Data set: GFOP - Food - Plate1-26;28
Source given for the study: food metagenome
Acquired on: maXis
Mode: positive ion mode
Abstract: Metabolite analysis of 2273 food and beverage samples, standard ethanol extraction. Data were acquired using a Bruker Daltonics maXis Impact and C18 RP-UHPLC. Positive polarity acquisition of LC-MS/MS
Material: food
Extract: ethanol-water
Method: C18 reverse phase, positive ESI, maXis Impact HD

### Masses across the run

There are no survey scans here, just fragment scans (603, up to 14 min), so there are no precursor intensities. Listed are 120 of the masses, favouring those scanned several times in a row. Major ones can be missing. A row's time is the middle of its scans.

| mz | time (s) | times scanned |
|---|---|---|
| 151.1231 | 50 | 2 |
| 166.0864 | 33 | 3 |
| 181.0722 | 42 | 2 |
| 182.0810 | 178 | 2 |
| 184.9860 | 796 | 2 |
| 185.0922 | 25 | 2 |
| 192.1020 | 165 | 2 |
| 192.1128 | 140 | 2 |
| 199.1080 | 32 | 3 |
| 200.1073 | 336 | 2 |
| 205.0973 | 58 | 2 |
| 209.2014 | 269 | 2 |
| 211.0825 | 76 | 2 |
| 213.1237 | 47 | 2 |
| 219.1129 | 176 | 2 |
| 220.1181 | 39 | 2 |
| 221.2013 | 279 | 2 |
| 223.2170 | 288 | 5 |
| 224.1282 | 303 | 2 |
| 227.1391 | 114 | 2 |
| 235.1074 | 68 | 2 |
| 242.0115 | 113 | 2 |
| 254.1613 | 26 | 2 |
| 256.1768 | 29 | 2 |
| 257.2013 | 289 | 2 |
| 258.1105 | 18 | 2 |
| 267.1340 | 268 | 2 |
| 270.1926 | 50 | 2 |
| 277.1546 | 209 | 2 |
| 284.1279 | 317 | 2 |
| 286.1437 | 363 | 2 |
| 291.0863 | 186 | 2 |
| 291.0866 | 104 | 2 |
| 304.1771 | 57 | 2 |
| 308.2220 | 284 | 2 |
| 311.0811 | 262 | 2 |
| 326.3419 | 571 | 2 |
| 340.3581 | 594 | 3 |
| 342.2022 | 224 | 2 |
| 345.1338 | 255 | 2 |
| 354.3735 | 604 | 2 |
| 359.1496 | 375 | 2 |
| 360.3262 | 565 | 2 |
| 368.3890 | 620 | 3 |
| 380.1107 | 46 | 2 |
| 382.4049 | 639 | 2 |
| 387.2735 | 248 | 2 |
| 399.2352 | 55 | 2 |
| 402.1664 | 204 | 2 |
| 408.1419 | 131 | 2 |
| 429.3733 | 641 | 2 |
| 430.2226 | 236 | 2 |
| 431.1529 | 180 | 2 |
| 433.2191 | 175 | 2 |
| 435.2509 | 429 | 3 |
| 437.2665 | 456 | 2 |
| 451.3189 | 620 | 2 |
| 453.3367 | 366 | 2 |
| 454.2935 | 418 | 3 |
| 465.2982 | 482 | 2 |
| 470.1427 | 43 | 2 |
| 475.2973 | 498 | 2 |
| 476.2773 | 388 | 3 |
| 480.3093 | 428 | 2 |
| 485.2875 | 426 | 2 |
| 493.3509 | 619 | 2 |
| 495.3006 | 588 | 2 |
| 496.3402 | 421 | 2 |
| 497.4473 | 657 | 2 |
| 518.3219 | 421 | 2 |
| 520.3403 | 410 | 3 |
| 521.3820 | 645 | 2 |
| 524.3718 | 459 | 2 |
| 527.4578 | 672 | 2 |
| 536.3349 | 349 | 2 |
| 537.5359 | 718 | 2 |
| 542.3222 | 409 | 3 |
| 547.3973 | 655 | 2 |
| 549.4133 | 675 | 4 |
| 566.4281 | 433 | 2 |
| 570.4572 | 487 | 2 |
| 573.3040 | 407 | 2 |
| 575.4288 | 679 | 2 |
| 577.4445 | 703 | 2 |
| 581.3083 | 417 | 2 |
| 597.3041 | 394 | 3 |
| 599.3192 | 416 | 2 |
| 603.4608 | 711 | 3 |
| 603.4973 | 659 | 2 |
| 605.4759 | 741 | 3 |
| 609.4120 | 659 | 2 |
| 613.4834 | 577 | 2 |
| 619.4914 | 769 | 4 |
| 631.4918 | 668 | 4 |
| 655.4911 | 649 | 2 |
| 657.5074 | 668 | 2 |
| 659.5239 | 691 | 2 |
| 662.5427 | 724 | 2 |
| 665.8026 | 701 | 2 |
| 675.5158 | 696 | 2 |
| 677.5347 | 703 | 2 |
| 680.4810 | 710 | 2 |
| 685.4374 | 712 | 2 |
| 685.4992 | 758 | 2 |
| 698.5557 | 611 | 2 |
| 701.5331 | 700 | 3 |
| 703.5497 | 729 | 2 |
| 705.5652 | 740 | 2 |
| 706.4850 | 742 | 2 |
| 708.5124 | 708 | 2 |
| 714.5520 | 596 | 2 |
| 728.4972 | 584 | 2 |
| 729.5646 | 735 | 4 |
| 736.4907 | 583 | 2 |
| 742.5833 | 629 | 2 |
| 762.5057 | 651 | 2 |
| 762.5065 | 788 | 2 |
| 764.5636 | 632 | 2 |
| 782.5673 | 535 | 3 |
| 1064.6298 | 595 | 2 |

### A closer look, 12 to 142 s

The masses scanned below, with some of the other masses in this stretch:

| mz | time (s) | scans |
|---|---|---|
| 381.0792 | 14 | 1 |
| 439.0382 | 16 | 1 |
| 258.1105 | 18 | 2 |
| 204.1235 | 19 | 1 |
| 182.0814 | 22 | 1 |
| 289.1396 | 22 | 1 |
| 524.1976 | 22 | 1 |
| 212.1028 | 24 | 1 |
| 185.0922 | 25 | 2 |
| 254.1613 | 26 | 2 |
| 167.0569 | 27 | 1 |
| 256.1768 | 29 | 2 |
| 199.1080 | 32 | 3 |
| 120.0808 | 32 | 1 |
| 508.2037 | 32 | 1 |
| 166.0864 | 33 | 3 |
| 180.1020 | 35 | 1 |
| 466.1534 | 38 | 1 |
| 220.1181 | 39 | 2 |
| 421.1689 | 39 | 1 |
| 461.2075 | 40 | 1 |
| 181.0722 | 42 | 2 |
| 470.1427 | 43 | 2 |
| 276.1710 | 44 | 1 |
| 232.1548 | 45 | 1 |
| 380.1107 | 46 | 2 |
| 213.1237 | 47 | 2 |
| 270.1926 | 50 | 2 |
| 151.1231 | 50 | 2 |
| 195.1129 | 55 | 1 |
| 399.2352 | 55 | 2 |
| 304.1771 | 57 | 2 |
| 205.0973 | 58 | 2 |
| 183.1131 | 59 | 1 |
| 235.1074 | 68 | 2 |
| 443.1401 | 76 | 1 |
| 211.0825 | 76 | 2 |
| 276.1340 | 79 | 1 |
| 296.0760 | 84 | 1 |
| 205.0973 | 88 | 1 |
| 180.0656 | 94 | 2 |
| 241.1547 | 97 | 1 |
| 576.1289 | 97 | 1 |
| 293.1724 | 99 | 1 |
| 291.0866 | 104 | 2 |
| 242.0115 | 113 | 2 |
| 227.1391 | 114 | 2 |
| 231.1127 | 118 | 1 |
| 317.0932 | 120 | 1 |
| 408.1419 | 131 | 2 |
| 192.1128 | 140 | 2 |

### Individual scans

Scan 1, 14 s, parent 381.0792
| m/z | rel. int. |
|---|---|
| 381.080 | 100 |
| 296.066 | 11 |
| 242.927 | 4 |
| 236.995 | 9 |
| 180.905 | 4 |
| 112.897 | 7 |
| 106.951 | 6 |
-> The ion is C15H18NaO10+. A better scan would help confirm this.

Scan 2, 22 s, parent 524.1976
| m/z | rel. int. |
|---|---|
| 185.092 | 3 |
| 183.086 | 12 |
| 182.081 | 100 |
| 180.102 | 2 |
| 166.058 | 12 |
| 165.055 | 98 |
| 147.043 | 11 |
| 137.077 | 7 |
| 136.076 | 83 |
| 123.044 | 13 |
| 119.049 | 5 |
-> Low-mass fragments fit 136.076 C8H10NO+, 123.044 C7H7O2+. Often a marker: 136.076 (tyrosine immonium); isomers are possible.

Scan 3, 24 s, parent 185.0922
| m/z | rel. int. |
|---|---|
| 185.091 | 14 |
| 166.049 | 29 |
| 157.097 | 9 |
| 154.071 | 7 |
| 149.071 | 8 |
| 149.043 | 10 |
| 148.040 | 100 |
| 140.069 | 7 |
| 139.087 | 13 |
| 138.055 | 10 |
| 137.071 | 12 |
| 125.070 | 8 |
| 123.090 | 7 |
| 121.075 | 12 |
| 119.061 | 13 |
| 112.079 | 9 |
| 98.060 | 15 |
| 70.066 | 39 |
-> Ion formula probably C8H13N2O3+. Another ion of the same compound would help confirm this. Some main peaks are unassigned, so the spectrum may be mixed.

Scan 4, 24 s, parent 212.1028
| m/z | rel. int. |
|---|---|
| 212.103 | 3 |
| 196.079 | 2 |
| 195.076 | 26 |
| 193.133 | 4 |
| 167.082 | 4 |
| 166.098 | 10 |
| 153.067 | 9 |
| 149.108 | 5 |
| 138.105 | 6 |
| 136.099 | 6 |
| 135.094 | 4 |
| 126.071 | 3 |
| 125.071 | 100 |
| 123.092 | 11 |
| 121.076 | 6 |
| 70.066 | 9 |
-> Ion C9H14N3O3+, likely [M+H]+ of C9H13N3O3; structure open. Class: Carboxylic acids and derivatives.
Chance of each structure for C9H13N3O3 [M+H]+: 0.06 NC(=O)CC1NC(=O)C2CCCN2C1=O (in silico); 0.04 2-amino-3-(4,6-dimethyl-2-oxopyrimidin-1-yl)propanoic acid, Cc1cc(C)n(CC(N)C(=O)O)c(=O)n1; 0.90 other
Peak formulas, by exact mass: 70.066 C4H8N+ (loss of C5H6N2O3); 121.076 C7H9N2+ (loss of C2H5NO3); 123.092 C7H11N2+ (loss of C2H3NO3); 125.071 C6H9N2O+ (loss of C3H5NO2); 153.067 C7H9N2O2+ (loss of C2H5NO); 166.098 C8H12N3O+ (loss of CH2O2); 167.082 C8H11N2O2+ (loss of CH3NO); 195.076 C9H11N2O3+ (loss of NH3); 212.103 C9H14N3O3+ (precursor)

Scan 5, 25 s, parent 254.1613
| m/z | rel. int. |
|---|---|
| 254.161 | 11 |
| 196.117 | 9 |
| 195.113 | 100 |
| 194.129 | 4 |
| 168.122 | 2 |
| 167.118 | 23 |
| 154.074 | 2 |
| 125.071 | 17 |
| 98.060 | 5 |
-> [M+H]+ of C11H19N5O2; a weak lead is Verpacamide A, NC(N)=NCCCC1NC(=O)C2CCCN2C1=O or something close to it. Class: Carboxylic acids and derivatives.
Peak formulas, by exact mass: 98.060 C5H8NO+ (loss of C6H12N4O); 125.071 C6H9N2O+ (loss of C5H11N3O); 167.118 C9H15N2O+ (loss of C2H5N3O); 195.113 C10H15N2O2+ (loss of CH5N3); 254.161 C11H20N5O2+ (precursor)

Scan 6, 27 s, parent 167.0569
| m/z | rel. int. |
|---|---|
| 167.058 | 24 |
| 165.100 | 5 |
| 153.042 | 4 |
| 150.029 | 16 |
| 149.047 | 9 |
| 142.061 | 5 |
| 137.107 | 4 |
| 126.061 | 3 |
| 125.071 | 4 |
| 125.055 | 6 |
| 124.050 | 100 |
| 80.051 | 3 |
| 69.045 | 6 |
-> Ion C6H7N4O2+, likely [M+H]+ of C6H6N4O2; structure open. A better scan would help confirm this.
Chance of each structure for C6H6N4O2 [M+H]+: 0.21 7-methylxanthine, Cn1cnc2nc(O)nc(O)c21; 0.07 8-Methylxanthine, Cc1nc2[nH]c(=O)[nH]c(=O)c2[nH]1; 0.04 9-Methylxanthine, Cn1cnc2c(=O)[nH]c(=O)[nH]c21; 0.68 other
Peak formulas, by exact mass: 69.045 C3H5N2+ (loss of C3H2N2O2); 124.050 C5H6N3O+ (loss of HNCO); 149.047 C6H5N4O+ (loss of H2O); 167.058 C6H7N4O2+ (precursor)

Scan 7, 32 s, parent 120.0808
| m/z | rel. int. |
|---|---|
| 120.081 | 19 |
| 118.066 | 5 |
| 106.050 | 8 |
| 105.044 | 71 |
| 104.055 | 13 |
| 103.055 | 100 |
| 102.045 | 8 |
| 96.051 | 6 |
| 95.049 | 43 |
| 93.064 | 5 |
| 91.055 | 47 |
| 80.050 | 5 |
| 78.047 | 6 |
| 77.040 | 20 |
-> The ion is C8H10N+. A better scan would help confirm this.
Peak formulas, by exact mass: 77.040 C6H5+ (loss of C2H5N); 80.050 C5H6N+ (loss of C3H4); 91.055 C7H7+ (loss of CH3N); 103.055 C8H7+ (loss of NH3); 120.081 C8H10N+ (precursor)

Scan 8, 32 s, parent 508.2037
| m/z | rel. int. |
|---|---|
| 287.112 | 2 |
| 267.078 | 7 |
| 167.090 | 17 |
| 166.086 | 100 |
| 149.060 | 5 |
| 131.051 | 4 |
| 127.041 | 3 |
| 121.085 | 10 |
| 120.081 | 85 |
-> Ion formula probably C21H34NO13+. Another ion of the same compound would help confirm this.
Peak formulas, by exact mass: 120.081 C8H10N+; 149.060 C9H9O2+; 166.086 C9H12NO2+

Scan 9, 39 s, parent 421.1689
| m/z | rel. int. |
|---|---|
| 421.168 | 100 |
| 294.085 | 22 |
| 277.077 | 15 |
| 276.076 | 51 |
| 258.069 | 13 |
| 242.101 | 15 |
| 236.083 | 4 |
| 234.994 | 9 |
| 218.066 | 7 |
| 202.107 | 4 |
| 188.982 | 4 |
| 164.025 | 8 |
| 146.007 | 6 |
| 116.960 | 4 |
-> Ion formula probably C16H30NaO11+. A better scan would help confirm this.

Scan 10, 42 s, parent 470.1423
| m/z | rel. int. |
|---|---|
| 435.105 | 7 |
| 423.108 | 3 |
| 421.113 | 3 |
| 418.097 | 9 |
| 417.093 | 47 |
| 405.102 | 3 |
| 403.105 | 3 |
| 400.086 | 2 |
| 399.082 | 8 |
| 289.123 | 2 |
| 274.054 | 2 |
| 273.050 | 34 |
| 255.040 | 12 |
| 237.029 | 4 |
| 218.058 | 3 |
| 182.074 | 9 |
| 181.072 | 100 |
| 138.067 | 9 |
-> Formula candidates: C20H28N3O6S2+ 0.32.

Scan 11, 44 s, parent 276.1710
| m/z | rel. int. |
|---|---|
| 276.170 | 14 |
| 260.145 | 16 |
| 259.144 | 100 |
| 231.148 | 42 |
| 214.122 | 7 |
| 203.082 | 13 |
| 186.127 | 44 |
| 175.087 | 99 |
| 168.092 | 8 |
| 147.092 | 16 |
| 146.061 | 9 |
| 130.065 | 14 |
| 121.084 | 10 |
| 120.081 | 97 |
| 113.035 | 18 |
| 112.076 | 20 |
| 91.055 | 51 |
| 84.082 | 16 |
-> The ion is C15H22N3O2+. Class: Carboxylic acids and derivatives.
Chance of each structure for C15H21N3O2 [M+H]+: 0.41 3-(4-aminobutyl)-6-benzylpiperazine-2,5-dione, NCCCCC1NC(=O)C(Cc2ccccc2)NC1=O; 0.59 other
Peak formulas, by exact mass: 84.082 C5H10N+ (loss of C10H12N2O2); 91.055 C7H7+ (loss of C8H15N3O2); 112.076 C6H10NO+ (loss of C9H12N2O); 113.035 C4H5N2O2+ (loss of C11H17N); 120.081 C8H10N+ (loss of C7H12N2O2); 130.065 C9H8N+ (loss of C6H14N2O2); 146.061 C9H8NO+ (loss of C6H14N2O); 147.092 C9H11N2+ (loss of C6H11NO2); 175.087 C10H11N2O+ (loss of C5H11NO); 186.127 C13H16N+ (loss of C2H6N2O2); 203.082 C11H11N2O2+ (loss of C4H11N); 259.144 C15H19N2O2+ (loss of NH3); 276.170 C15H22N3O2+ (precursor)

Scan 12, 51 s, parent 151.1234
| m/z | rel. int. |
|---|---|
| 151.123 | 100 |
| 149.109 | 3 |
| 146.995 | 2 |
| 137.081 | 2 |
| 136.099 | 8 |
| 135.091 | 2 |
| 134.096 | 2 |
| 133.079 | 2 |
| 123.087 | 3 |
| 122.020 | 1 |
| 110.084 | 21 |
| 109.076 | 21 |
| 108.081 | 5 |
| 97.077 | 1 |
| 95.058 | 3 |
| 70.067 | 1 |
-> The ion is C9H15N2+.
Peak formulas, by exact mass: 97.077 C5H9N2+ (loss of C4H6); 108.081 C7H10N+ (loss of C2H5N); 109.076 C6H9N2+ (loss of C3H6); 134.096 C9H12N+ (loss of NH3); 135.091 C8H11N2+ (loss of CH4); 151.123 C9H15N2+ (precursor)

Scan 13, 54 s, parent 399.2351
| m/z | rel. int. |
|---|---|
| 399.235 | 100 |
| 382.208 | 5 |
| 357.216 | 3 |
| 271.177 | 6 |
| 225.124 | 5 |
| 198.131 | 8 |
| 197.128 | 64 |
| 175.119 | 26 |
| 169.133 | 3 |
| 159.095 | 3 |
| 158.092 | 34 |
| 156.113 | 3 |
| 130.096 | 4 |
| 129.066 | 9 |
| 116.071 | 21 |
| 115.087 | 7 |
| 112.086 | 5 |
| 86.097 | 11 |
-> Ion C17H31N6O5+, likely [M+H]+ of C17H30N6O5; structure open. Class: Polypeptides.
Chance of each structure for C17H30N6O5 [M+H]+: 0.45 CC(C)CC(NC(=O)C1CCC(=O)N1)C(=O)NC(CCCN=C(N)N)C(=O)O; 0.12 Pyroglutamylisoleucylarginine, CCC(C)C(NC(=O)C1CCC(=O)N1)C(=O)NC(CCCN=C(N)N)C(=O)O; 0.43 other
Peak formulas, by exact mass: 86.097 C5H12N+; 115.087 C5H11N2O+; 116.071 C5H10NO2+; 129.066 C5H9N2O2+; 156.113 C7H14N3O+; 158.092 C6H12N3O2+; 175.119 C6H15N4O2+; 197.128 C10H17N2O2+; 225.124 C11H17N2O3+ (loss of C6H14N4O2); 271.177 C12H23N4O3+ (loss of C5H8N2O2); 382.208 C17H28N5O5+ (loss of NH3); 399.235 C17H31N6O5+ (precursor)

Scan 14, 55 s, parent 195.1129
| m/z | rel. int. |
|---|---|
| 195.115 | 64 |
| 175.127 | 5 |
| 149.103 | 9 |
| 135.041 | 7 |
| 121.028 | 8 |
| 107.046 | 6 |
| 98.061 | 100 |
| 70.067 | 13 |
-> Possibly a dimer of the ion at 98.061. Low-mass fragments fit 98.061 C5H8NO+. Formula candidates: C10H15N2O2+ 0.26.

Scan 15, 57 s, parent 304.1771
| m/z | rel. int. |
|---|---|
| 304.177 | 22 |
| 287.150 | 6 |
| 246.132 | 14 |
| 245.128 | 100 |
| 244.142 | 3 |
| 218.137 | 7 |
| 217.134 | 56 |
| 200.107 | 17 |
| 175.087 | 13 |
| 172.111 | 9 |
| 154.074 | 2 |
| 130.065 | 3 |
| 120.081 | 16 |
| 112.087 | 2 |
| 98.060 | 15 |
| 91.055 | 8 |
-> Likely N=C(N)NCCCC1NC(=O)C(Cc2ccccc2)NC1=O or a close isomer (C15H21N5O2, [M+H]+). Class: Carboxylic acids and derivatives.
Peak formulas, by exact mass: 91.055 C7H7+; 98.060 C5H8NO+; 120.081 C8H10N+ (loss of C7H12N4O2); 175.087 C10H11N2O+ (loss of C5H11N3O); 200.107 C13H14NO+ (loss of C2H8N4O); 217.134 C13H17N2O+ (loss of C2H5N3O); 245.128 C14H17N2O2+ (loss of CH5N3); 287.150 C15H19N4O2+ (loss of NH3); 304.177 C15H22N5O2+ (precursor)

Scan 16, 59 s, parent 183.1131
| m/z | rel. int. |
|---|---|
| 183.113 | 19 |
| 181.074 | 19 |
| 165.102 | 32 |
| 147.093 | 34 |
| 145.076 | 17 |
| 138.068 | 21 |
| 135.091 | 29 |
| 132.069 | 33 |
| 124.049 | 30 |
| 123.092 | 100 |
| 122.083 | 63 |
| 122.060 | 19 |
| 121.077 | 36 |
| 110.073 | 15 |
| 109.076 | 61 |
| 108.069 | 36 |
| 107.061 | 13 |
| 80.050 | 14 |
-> Ion C9H15N2O2+, likely [M+H]+ of C9H14N2O2; structure open.
Peak formulas, by exact mass: 80.050 C5H6N+ (loss of C4H9NO2); 107.061 C6H7N2+ (loss of C3H8O2); 108.069 C6H8N2+•; 109.076 C6H9N2+ (loss of C3H6O2); 121.077 C7H9N2+ (loss of C2H6O2); 122.060 C7H8NO+ (loss of C2H7NO); 123.092 C7H11N2+ (loss of C2H4O2); 132.069 C8H8N2+•; 138.068 C8H10O2+•; 147.093 C9H11N2+ (loss of 2 H2O); 165.102 C9H13N2O+ (loss of H2O); 183.113 C9H15N2O2+ (precursor)

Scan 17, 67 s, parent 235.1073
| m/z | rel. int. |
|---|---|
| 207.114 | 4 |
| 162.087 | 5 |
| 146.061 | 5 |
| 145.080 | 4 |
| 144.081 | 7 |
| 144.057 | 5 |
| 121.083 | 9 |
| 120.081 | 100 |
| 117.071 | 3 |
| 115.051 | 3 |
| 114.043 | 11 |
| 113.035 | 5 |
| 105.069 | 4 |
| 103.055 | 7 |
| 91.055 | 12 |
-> Ion C12H15N2O3+, likely [M+H]+ of C12H14N2O3; structure open. Class: Carboxylic acids and derivatives.
Chance of each structure for C12H14N2O3 [M+H]+: 0.43 CYCLO(-PHE-SER), O=C1NC(Cc2ccccc2)C(=O)NC1CO; 0.06 6-benzyl-3-hydroxy-3-methylpiperazine-2,5-dione, CC1(O)NC(=O)C(Cc2ccccc2)NC1=O; 0.03 NC(CO)C1=NC(Cc2ccccc2)C(=O)O1 (in silico); 0.48 other
Peak formulas, by exact mass: 91.055 C7H7+ (loss of C5H8N2O3); 103.055 C8H7+ (loss of C4H8N2O3); 113.035 C4H5N2O2+ (loss of C8H10O); 120.081 C8H10N+ (loss of C4H5NO3); 144.081 C10H10N+ (loss of C2H5NO3); 146.061 C9H8NO+ (loss of C3H7NO2); 207.114 C11H15N2O2+ (loss of CO)

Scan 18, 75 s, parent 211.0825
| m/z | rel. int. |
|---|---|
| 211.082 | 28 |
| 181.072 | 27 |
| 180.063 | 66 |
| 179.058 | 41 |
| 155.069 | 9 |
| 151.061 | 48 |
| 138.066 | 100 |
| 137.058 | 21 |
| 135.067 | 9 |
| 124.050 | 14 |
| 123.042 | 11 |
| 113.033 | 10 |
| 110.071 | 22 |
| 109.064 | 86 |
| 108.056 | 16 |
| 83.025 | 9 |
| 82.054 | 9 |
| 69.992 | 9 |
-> Ion C8H11N4O3+, likely [M+H]+ of C8H10N4O3; structure open. Class: Imidazopyrimidines.
Chance of each structure for C8H10N4O3 [M+H]+: 0.17 COn1c(=O)c2c(ncn2C)n(C)c1=O (in silico); 0.04 1-methoxy-3,8-dimethyl-7H-purine-2,6-dione, COn1c(=O)c2[nH]c(C)nc2n(C)c1=O; 0.04 6-methoxy-1,4-dimethylpyrazolo[4,5-d]pyrimidine-5,7-dione, COn1c(=O)c2c(cnn2C)n(C)c1=O; 0.03 6-methoxy-2,4-dimethylpyrazolo[4,3-d]pyrimidine-5,7-dione, COn1c(=O)c2nn(C)cc2n(C)c1=O; 0.72 other
Peak formulas, by exact mass: 69.992 C2NO2+ (loss of C6H11N3O); 83.025 C3H3N2O+ (loss of C5H8N2O2); 108.056 C5H6N3+ (loss of C3H5NO3); 109.064 C5H7N3+•; 110.071 C5H8N3+ (loss of C3H3NO3); 124.050 C5H6N3O+ (loss of C3H5NO2); 135.067 C6H7N4+ (loss of C2H4O3); 137.058 C6H7N3O+•; 138.066 C6H8N3O+ (loss of C2H3NO2); 151.061 C6H7N4O+ (loss of C2H4O2); 179.058 C7H7N4O2+ (loss of CH4O); 181.072 C7H9N4O2+ (loss of CH2O); 211.082 C8H11N4O3+ (precursor)

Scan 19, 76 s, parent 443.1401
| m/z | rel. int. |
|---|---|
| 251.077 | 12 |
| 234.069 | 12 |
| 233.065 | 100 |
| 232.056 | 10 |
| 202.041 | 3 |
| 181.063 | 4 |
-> Elutes with scan 18, and together they fit one molecule, C8H10N4O3, as [M+H]+ there and [2M+Na]+ here. So this ion is probably C16H20N8NaO6+.
Peak formulas, by exact mass: 233.065 C8H10N4NaO3+

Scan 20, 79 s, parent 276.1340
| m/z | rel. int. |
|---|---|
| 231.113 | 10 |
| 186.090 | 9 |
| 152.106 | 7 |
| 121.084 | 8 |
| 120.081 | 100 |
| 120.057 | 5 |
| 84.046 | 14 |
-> The ion is C14H18N3O3+. Class: Carboxylic acids and derivatives. A better scan would help confirm this.
Peak formulas, by exact mass: 120.081 C8H10N+ (loss of C6H8N2O3); 231.113 C13H15N2O2+ (loss of CH3NO)

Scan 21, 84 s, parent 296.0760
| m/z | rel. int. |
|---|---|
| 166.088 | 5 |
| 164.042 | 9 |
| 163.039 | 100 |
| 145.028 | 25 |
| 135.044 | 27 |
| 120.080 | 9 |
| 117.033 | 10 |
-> The ion is C13H14NO7+. Class: Carboxylic acids and derivatives.
Peak formulas, by exact mass: 117.033 C8H5O+ (loss of C5H9NO6); 120.080 C8H10N+ (loss of C5H4O7); 135.044 C8H7O2+ (loss of C5H7NO5); 145.028 C9H5O2+ (loss of C4H9NO5); 163.039 C9H7O3+ (loss of C4H7NO4)

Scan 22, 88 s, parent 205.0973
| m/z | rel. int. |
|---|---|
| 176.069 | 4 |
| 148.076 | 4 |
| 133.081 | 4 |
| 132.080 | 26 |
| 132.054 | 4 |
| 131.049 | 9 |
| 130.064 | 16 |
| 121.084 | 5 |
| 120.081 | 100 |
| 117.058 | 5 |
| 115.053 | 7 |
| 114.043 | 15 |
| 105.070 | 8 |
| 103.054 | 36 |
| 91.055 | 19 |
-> [M+H]+ of C11H12N2O2; a weak lead is O=C1CNC(=O)C(Cc2ccccc2)N1 or something close to it. Class: Carboxylic acids and derivatives.
Peak formulas, by exact mass: 91.055 C7H7+ (loss of C4H6N2O2); 103.054 C8H7+ (loss of C3H6N2O2); 105.070 C8H9+ (loss of C3H4N2O2); 120.081 C8H10N+ (loss of C3H3NO2); 131.049 C9H7O+ (loss of C2H6N2O); 132.080 C9H10N+ (loss of C2H3NO2); 148.076 C9H10NO+ (loss of C2H3NO)

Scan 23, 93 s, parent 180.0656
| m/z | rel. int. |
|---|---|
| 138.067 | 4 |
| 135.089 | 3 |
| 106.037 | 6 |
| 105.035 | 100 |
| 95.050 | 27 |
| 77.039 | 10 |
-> The ion is C9H10NO3+. A better scan would help confirm this. Some main peaks are unassigned, so the spectrum may be mixed.

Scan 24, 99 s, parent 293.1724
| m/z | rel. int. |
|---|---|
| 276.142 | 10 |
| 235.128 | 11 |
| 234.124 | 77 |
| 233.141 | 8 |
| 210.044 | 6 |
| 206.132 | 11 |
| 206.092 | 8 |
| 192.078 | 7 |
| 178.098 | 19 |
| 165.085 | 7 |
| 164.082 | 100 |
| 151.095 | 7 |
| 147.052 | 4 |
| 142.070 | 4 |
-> Unassigned.

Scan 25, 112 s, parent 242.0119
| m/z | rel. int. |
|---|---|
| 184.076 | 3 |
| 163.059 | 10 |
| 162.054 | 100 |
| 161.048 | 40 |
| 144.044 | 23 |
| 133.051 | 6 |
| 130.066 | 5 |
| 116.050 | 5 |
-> Ion formula probably C9H8NO5S+. The call may need more than this one scan.
Peak formulas, by exact mass: 116.050 C8H6N+ (loss of CH2O5S); 144.044 C9H6NO+ (loss of H2O4S); 161.048 C9H7NO2+•; 162.054 C9H8NO2+ (loss of SO3)

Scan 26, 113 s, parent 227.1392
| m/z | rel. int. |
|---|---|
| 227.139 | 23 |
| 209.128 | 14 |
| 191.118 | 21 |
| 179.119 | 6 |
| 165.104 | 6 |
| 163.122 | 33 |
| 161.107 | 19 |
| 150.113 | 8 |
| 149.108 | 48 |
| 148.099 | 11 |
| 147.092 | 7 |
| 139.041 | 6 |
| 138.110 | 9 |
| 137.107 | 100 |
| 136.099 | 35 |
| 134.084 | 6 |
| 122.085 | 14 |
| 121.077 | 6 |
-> Ion C11H19N2O3+, likely [M+H]+ of C11H18N2O3; structure open. Class: Diazines.
Peak formulas, by exact mass: 121.077 C7H9N2+ (loss of C4H10O3); 136.099 C8H12N2+•; 137.107 C8H13N2+ (loss of C3H6O3); 147.092 C9H11N2+; 148.099 C9H12N2+•; 149.108 C9H13N2+ (loss of C2H6O3); 161.107 C10H13N2+; 163.122 C10H15N2+ (loss of CH2O2 + H2O); 191.118 C11H15N2O+ (loss of 2 H2O); 209.128 C11H17N2O2+ (loss of H2O); 227.139 C11H19N2O3+ (precursor)

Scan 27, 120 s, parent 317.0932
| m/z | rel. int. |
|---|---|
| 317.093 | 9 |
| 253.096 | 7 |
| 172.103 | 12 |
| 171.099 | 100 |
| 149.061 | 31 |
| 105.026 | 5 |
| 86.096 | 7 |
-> Ion formula probably C14H18N2NaO3S+. Another ion of the same compound would help confirm this.

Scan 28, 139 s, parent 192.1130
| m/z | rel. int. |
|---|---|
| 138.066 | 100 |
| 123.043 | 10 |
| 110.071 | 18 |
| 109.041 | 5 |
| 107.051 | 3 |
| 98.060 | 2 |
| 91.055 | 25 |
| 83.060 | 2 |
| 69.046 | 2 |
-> Best formula C10H13N3O as [M+H]+; not identified further.
Peak formulas, by exact mass: 91.055 C7H7+ (loss of C3H7N3O); 110.071 C5H8N3+ (loss of C5H6O); 123.043 C5H5N3O+•; 138.066 C6H8N3O+ (loss of C4H6)

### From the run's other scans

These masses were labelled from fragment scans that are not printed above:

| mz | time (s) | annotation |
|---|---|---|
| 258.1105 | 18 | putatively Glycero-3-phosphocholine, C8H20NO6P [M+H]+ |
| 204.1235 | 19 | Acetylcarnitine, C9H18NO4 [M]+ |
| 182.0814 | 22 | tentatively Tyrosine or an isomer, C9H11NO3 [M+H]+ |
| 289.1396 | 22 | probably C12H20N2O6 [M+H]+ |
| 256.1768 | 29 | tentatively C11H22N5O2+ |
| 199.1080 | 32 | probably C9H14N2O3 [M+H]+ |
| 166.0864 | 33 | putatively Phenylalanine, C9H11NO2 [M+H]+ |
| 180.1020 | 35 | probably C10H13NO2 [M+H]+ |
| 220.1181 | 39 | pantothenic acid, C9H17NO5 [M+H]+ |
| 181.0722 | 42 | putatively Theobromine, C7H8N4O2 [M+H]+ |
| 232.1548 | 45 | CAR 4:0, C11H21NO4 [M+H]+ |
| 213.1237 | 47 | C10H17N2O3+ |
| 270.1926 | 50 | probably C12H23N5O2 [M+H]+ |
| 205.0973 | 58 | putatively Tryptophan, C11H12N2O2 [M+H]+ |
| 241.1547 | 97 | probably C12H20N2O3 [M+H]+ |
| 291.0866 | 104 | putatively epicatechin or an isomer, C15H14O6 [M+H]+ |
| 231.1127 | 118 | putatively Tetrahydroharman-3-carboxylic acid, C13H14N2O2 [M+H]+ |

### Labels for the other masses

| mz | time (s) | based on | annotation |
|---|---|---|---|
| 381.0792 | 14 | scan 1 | probably C15H18NaO10+ |
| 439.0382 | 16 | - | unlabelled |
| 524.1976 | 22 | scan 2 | unlabelled |
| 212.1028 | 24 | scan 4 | probably C9H13N3O3 [M+H]+ |
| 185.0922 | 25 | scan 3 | tentatively C8H13N2O3+ (the spectrum may be mixed) |
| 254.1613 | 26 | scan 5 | tentatively Verpacamide A or an isomer, C11H19N5O2 [M+H]+ |
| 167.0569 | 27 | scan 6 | probably C6H6N4O2 [M+H]+ |
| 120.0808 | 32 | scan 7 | probably C8H10N+ |
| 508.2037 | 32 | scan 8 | tentatively C21H34NO13+ |
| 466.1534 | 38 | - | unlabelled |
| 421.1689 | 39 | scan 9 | tentatively C16H30NaO11+ |
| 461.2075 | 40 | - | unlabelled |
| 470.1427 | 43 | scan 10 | unlabelled |
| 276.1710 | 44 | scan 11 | C15H22N3O2+ |
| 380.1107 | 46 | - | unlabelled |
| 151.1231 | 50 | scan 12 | C9H15N2+ |
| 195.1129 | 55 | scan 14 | unlabelled |
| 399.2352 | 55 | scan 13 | probably C17H30N6O5 [M+H]+ |
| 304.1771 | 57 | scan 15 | likely N=C(N)NCCCC1NC(=O)C(Cc2ccccc2)NC1=O or an isomer, C15H21N5O2 [M+H]+ |
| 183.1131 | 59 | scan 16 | probably C9H14N2O2 [M+H]+ |
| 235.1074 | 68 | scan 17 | probably C12H14N2O3 [M+H]+ |
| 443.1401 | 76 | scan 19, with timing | probably [2M+Na]+ of the molecule that gives 211.0825 (C8H10N4O3) |
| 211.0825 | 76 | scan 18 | probably C8H10N4O3 [M+H]+ |
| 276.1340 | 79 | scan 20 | probably C14H18N3O3+ |
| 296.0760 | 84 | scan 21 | C13H14NO7+ |
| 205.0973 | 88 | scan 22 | tentatively O=C1CNC(=O)C(Cc2ccccc2)N1 or an isomer, C11H12N2O2 [M+H]+ |
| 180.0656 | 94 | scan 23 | probably C9H10NO3+ (the spectrum may be mixed) |
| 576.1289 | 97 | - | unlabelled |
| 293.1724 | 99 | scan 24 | unlabelled |
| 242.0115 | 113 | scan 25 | tentatively C9H8NO5S+ |
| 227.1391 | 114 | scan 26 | probably C11H18N2O3 [M+H]+ |
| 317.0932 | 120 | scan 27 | tentatively C14H18N2NaO3S+ |
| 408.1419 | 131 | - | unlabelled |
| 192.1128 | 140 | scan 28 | probably C10H13N3O [M+H]+ |

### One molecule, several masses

- At 76 s, 2 masses probably come from one molecule, C8H10N4O3: 211.0825 [M+H]+ and 443.1401 [2M+Na]+.